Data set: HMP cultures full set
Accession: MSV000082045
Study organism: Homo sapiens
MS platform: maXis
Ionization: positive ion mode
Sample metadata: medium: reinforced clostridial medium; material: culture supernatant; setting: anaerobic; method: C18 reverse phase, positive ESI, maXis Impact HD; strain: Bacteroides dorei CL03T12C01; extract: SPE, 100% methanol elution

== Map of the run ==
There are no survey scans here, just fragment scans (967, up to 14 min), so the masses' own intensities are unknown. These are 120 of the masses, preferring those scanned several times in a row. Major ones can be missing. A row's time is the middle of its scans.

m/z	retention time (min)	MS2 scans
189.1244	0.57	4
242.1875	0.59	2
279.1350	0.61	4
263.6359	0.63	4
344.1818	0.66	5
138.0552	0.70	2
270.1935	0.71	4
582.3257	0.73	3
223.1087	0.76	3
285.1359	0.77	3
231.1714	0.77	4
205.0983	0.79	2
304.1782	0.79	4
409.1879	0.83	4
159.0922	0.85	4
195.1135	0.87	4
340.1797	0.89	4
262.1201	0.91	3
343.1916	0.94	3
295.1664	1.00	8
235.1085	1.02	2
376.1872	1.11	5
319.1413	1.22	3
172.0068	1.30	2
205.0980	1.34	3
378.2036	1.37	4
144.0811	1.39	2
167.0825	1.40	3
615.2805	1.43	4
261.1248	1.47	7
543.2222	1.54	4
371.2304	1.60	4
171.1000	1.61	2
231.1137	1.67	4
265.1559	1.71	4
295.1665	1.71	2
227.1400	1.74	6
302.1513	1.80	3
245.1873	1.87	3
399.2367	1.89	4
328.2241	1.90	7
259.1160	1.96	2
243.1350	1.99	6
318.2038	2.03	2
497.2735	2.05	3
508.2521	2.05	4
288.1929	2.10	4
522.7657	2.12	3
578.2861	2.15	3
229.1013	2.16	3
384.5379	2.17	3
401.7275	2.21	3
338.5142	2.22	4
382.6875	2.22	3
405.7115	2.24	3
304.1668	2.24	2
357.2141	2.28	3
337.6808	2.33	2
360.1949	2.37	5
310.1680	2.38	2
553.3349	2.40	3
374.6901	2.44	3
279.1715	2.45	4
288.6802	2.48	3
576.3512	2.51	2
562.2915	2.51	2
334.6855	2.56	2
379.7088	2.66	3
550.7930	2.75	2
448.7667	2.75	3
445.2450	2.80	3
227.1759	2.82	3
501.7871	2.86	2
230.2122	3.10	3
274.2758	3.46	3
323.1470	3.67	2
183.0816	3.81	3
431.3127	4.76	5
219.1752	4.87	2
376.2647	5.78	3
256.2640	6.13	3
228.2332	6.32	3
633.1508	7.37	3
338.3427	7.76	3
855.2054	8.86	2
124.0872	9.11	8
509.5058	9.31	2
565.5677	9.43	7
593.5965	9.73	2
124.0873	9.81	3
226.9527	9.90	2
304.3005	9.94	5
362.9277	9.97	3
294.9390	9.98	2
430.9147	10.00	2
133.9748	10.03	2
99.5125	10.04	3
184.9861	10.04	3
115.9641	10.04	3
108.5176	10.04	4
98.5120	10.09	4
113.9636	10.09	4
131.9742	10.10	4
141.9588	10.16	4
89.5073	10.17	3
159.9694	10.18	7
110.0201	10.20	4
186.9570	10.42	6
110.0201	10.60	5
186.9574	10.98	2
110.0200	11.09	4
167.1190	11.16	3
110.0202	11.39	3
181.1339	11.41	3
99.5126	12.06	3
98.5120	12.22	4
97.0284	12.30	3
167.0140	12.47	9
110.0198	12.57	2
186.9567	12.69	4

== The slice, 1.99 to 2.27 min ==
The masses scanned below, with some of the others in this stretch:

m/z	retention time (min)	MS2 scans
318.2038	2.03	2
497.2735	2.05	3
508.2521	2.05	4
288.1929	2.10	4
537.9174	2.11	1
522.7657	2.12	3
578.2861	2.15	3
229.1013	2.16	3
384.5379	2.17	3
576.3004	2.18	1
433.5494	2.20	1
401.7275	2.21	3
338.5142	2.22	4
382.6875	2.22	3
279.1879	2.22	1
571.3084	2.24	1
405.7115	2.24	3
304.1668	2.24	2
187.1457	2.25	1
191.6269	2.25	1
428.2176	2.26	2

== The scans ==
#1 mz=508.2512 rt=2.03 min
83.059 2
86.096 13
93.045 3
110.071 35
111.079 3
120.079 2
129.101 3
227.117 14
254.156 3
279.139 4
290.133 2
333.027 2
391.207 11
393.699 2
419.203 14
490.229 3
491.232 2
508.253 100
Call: Tentative composition C22H34N7O7+. A better scan would help confirm this.
Annotated peaks:
  86.096 C5H12N+
  93.045 C5H5N2+
  110.071 C5H8N3+
  419.203 C19H27N6O5+ (loss of C3H7NO2)
  508.253 C22H34N7O7+ (precursor)

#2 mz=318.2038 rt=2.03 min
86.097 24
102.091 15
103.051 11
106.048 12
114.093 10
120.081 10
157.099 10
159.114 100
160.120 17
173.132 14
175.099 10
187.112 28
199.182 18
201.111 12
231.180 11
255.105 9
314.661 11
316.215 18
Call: C14H28N3O5+; most likely C14H27N3O5 as [M+H]+. No structure assigned. Likely class: Carboxylic acids and derivatives. A better scan would help confirm this.
Annotated peaks:
  86.097 C5H12N+
  102.091 C5H12NO+
  103.051 C3H7N2O2+
  114.093 C6H12NO+
  120.081 C8H10N+
  159.114 C7H15N2O2+
  173.132 C13H17+
  187.112 C13H15O+
  199.182 C11H23N2O+

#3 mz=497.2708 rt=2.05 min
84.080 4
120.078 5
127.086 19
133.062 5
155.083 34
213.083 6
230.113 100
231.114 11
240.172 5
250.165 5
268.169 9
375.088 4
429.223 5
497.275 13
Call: [M+H]+ of C22H36N6O7; a weak lead is CCC(C)C(NC(=O)C1CCCN1C(=O)CN)C(=O)N1CCCC1C(=O)NC(CC(N)=O)C(=O)O or something close to it. Likely class: Polypeptides.
Annotated peaks:
  84.080 C5H10N+
  127.086 C6H11N2O+
  213.083 C4H13N4O6+
  230.113 C9H16N3O4+
  240.172 C12H22N3O2+
  497.275 C22H37N6O7+ (precursor)

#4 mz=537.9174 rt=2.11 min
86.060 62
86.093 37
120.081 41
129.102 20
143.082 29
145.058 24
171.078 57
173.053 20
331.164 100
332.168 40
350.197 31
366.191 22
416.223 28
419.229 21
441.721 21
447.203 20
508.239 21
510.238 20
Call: By mass alone: 120.081 C8H10N+, 86.060 C4H8NO+. Often a marker: 120.081 (phenylalanine immonium); isomers are possible.

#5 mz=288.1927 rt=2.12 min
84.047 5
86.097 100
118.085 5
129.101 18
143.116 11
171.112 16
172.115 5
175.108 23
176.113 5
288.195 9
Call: C13H26N3O4+; most likely C13H25N3O4 as [M+H]+. No structure assigned. A better scan would help confirm this.
Possible structures for C13H25N3O4 [M+H]+ (probability):
  Leu-Gly-Val, CC(C)CC(N)C(=O)NCC(=O)NC(C(=O)O)C(C)C 0.10
  Gly-Val-Leu, CC(C)CC(NC(=O)C(NC(=O)CN)C(C)C)C(=O)O 0.03
  other 0.87
Annotated peaks:
  86.097 C5H12N+
  118.085 C5H12NO2+
  171.112 C8H15N2O2+
  175.108 C7H15N2O3+
  288.195 C13H26N3O4+ (precursor)

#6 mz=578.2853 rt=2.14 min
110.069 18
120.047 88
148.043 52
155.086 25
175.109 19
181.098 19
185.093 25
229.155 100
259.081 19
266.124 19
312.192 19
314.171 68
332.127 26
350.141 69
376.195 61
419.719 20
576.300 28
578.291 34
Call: C24H44N5O9S+; most likely C24H43N5O9S as [M+H]+. No structure assigned.
Possible structures for C24H43N5O9S [M+H]+ (probability):
  CC(C)CC(NC(=O)C1CCCN1C(=O)C(CCS(C)=O)NC(=O)C(NC(=O)C(N)C(C)O)C(C)O)C(=O)O (in silico) 0.07
  CCC(C)C(NC(=O)C1CCCN1C(=O)C(CCS(C)=O)NC(=O)C(NC(=O)C(N)C(C)O)C(C)O)C(=O)O (in silico) 0.03
  other 0.90
Annotated peaks:
  120.047 C4H10NOS+
  148.043 C5H10NO2S+
  155.086 C12H11+
  175.109 C7H15N2O3+
  181.098 C9H13N2O2+
  185.093 C8H13N2O3+
  229.155 C11H21N2O3+
  312.192 C15H26N3O4+
  332.127 C13H22N3O5S+
  350.141 C13H24N3O6S+
  578.291 C24H44N5O9S+ (precursor)

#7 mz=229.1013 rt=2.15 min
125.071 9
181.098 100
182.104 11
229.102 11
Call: [M+H]+ of C10H16N2O2S; a weak lead is cyclo(methionylpropyl), CSCCC1NC(=O)C2CCCN2C1=O or something close to it.
Annotated peaks:
  125.071 C6H9N2O+
  181.098 C9H13N2O2+ (loss of CH4S)
  182.104 C9H14N2O2+•
  229.102 C10H17N2O2S+ (precursor)

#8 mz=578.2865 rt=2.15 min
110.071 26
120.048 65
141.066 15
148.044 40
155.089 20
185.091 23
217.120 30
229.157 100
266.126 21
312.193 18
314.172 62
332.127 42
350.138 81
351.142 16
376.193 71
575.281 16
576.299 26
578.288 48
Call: C24H44N5O9S+; most likely C24H43N5O9S as [M+H]+. No structure assigned.
Possible structures for C24H43N5O9S [M+H]+ (probability):
  CC(C)CC(NC(=O)C1CCCN1C(=O)C(CCS(C)=O)NC(=O)C(NC(=O)C(N)C(C)O)C(C)O)C(=O)O (in silico) 0.07
  CCC(C)C(NC(=O)C1CCCN1C(=O)C(CCS(C)=O)NC(=O)C(NC(=O)C(N)C(C)O)C(C)O)C(=O)O (in silico) 0.03
  other 0.90
Annotated peaks:
  110.071 C5H8N3+
  120.048 C4H10NOS+
  141.066 C6H9N2O2+
  155.089 C9H15S+
  185.091 C6H11N5O2+•
  217.120 C9H17N2O4+
  229.157 C11H21N2O3+
  312.193 C15H26N3O4+
  314.172 C14H24N3O5+
  332.127 C13H22N3O5S+
  350.138 C13H24N3O6S+
  578.288 C24H44N5O9S+ (precursor)

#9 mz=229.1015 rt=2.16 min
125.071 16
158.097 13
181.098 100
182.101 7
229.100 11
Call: [M+H]+ of C10H16N2O2S; a weak lead is cyclo(methionylpropyl), CSCCC1NC(=O)C2CCCN2C1=O or something close to it. Likely class: Carboxylic acids and derivatives.
Annotated peaks:
  125.071 C6H9N2O+
  181.098 C9H13N2O2+ (loss of CH4S)
  229.100 C10H17N2O2S+ (precursor)

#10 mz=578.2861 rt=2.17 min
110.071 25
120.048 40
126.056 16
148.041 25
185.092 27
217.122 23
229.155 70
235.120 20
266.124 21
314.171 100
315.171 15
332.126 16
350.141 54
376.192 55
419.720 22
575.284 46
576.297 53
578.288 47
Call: C24H44N5O9S+; most likely C24H43N5O9S as [M+H]+. No structure assigned. A better scan would help confirm this.
Annotated peaks:
  110.071 C5H8N3+
  120.048 C4H10NOS+
  126.056 C6H8NO2+
  185.092 C8H13N2O3+
  217.122 C14H17O2+
  229.155 C11H21N2O3+
  235.120 C11H15N4O2+
  578.288 C24H44N5O9S+ (precursor)

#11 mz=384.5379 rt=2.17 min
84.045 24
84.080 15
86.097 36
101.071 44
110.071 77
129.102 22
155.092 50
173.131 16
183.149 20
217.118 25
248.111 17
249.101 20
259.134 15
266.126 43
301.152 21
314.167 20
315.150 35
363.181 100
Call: By mass alone: 101.071 C4H9N2O+, 86.097 C5H12N+, 84.080 C5H10N+, 84.045 C4H6NO+. Often a marker: 86.097 (leucine or isoleucine immonium), 84.045 (glutamate or glutamine fragment); isomers are possible.

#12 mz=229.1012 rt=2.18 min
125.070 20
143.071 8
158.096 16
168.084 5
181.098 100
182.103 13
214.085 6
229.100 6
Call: [M+H]+ of C10H16N2O2S; a weak lead is cyclo(methionylpropyl), CSCCC1NC(=O)C2CCCN2C1=O or something close to it. Likely class: Carboxylic acids and derivatives.
Annotated peaks:
  125.070 C6H9N2O+
  168.084 C9H14NS+ (loss of CH3NO2)
  181.098 C9H13N2O2+ (loss of CH4S)
  229.100 C10H17N2O2S+ (precursor)

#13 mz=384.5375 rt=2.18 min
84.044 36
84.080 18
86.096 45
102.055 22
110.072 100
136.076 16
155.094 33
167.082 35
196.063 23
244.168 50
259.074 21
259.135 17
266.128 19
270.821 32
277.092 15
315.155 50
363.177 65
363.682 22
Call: By mass alone: 102.055 C4H8NO2+, 86.096 C5H12N+, 84.080 C5H10N+. Often a marker: 86.096 (leucine or isoleucine immonium), 84.080 (lysine or pipecolate immonium); isomers are possible.

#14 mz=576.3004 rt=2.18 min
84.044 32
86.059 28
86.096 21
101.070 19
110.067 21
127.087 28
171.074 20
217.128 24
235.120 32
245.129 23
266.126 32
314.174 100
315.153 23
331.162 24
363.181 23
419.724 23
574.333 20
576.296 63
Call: By mass alone: 101.070 C4H9N2O+, 86.096 C5H12N+, 84.044 C4H6NO+. Often a marker: 86.096 (leucine or isoleucine immonium), 84.044 (glutamate or glutamine fragment); isomers are possible.

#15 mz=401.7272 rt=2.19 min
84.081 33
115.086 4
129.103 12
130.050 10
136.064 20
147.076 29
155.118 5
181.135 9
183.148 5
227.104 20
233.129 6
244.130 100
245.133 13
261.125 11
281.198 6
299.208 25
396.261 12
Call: By mass alone: 147.076 C5H11N2O3+, 130.050 C5H8NO3+, 84.081 C5H10N+. Often a marker: 84.081 (lysine or pipecolate immonium); isomers are possible.

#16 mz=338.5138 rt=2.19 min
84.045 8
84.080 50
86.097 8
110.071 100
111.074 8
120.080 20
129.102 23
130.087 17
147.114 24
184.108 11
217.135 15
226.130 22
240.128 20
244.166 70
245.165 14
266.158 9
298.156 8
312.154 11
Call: By mass alone: 86.097 C5H12N+, 84.080 C5H10N+, 84.045 C4H6NO+. Often a marker: 84.080 (lysine or pipecolate immonium); isomers are possible.

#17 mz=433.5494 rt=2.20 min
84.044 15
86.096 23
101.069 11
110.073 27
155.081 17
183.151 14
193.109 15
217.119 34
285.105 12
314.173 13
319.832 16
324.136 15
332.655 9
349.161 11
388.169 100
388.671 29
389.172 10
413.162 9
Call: By mass alone: 86.096 C5H12N+. Often a marker: 86.096 (leucine or isoleucine immonium); isomers are possible.

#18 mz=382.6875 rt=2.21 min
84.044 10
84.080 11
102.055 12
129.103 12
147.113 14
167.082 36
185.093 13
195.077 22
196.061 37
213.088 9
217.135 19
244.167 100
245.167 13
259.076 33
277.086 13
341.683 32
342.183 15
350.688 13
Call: By mass alone: 147.113 C6H15N2O2+, 129.103 C6H13N2O+, 102.055 C4H8NO2+, 84.080 C5H10N+.

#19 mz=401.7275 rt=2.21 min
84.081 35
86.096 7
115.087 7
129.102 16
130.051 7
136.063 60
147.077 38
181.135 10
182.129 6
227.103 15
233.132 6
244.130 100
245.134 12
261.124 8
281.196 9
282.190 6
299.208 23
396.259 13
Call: By mass alone: 130.051 C5H8NO3+, 115.087 C5H11N2O+, 86.096 C5H12N+, 84.081 C5H10N+. Often a marker: 84.081 (lysine or pipecolate immonium); isomers are possible.

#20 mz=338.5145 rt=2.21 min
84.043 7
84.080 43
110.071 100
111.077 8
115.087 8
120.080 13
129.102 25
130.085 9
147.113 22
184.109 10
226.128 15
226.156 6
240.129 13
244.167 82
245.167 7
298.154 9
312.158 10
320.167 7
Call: By mass alone: 120.080 C8H10N+, 115.087 C5H11N2O+, 84.080 C5H10N+. Often a marker: 84.080 (lysine or pipecolate immonium); isomers are possible.

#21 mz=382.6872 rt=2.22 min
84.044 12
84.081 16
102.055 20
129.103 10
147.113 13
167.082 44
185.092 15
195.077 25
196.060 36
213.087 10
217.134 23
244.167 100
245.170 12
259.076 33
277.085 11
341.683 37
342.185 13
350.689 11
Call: By mass alone: 129.103 C6H13N2O+, 102.055 C4H8NO2+, 84.081 C5H10N+, 84.044 C4H6NO+. Often a marker: 84.081 (lysine or pipecolate immonium); isomers are possible.

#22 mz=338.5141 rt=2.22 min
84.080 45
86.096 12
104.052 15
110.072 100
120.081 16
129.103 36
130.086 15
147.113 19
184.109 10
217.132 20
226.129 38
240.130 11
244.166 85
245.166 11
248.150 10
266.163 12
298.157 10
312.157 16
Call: By mass alone: 129.103 C6H13N2O+, 120.081 C8H10N+, 86.096 C5H12N+, 84.080 C5H10N+. Often a marker: 120.081 (phenylalanine immonium), 84.080 (lysine or pipecolate immonium); isomers are possible.

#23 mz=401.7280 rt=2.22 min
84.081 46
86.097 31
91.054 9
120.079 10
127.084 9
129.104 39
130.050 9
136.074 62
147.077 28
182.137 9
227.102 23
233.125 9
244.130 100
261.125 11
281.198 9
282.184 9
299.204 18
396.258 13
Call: By mass alone: 130.050 C5H8NO3+, 91.054 C7H7+, 86.097 C5H12N+, 84.081 C5H10N+. Often a marker: 86.097 (leucine or isoleucine immonium), 84.081 (lysine or pipecolate immonium); isomers are possible.

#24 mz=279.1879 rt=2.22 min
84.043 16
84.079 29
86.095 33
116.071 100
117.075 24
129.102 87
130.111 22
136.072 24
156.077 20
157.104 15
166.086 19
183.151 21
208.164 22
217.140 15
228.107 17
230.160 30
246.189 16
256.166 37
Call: By mass alone: 116.071 C5H10NO2+, 86.095 C5H12N+. Often a marker: 86.095 (leucine or isoleucine immonium); isomers are possible.

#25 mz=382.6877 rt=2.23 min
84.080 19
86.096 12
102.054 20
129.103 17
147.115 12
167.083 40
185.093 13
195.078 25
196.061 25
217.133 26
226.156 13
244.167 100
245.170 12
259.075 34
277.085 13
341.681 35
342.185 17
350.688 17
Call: By mass alone: 102.054 C4H8NO2+, 86.096 C5H12N+, 84.080 C5H10N+. Often a marker: 84.080 (lysine or pipecolate immonium); isomers are possible.

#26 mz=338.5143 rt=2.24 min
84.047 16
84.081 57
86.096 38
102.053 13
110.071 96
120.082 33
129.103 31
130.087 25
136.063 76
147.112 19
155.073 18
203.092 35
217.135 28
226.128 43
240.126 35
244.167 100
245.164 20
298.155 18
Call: By mass alone: 120.082 C8H10N+, 86.096 C5H12N+, 84.081 C5H10N+. Often a marker: 120.082 (phenylalanine immonium), 86.096 (leucine or isoleucine immonium), 84.081 (lysine or pipecolate immonium); isomers are possible.

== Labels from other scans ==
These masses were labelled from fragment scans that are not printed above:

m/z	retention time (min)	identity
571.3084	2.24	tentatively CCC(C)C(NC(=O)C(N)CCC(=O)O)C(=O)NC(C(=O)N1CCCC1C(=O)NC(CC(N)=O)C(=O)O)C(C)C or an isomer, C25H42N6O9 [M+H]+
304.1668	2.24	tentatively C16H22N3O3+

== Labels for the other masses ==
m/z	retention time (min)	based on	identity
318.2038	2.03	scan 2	probably C14H27N3O5 [M+H]+
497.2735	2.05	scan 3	tentatively CCC(C)C(NC(=O)C1CCCN1C(=O)CN)C(=O)N1CCCC1C(=O)NC(CC(N)=O)C(=O)O or an isomer, C22H36N6O7 [M+H]+
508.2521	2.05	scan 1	tentatively C22H34N7O7+
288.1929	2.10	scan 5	probably C13H25N3O4 [M+H]+
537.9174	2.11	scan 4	unknown
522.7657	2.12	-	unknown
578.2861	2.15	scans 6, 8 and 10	probably C24H43N5O9S [M+H]+
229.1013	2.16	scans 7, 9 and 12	tentatively cyclo(methionylpropyl) or an isomer, C10H16N2O2S [M+H]+
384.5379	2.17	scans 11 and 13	unknown
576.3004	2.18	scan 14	unknown
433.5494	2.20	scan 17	unknown
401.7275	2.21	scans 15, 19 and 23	unknown
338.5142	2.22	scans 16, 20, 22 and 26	unknown
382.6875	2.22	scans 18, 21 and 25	unknown
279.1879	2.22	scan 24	unknown
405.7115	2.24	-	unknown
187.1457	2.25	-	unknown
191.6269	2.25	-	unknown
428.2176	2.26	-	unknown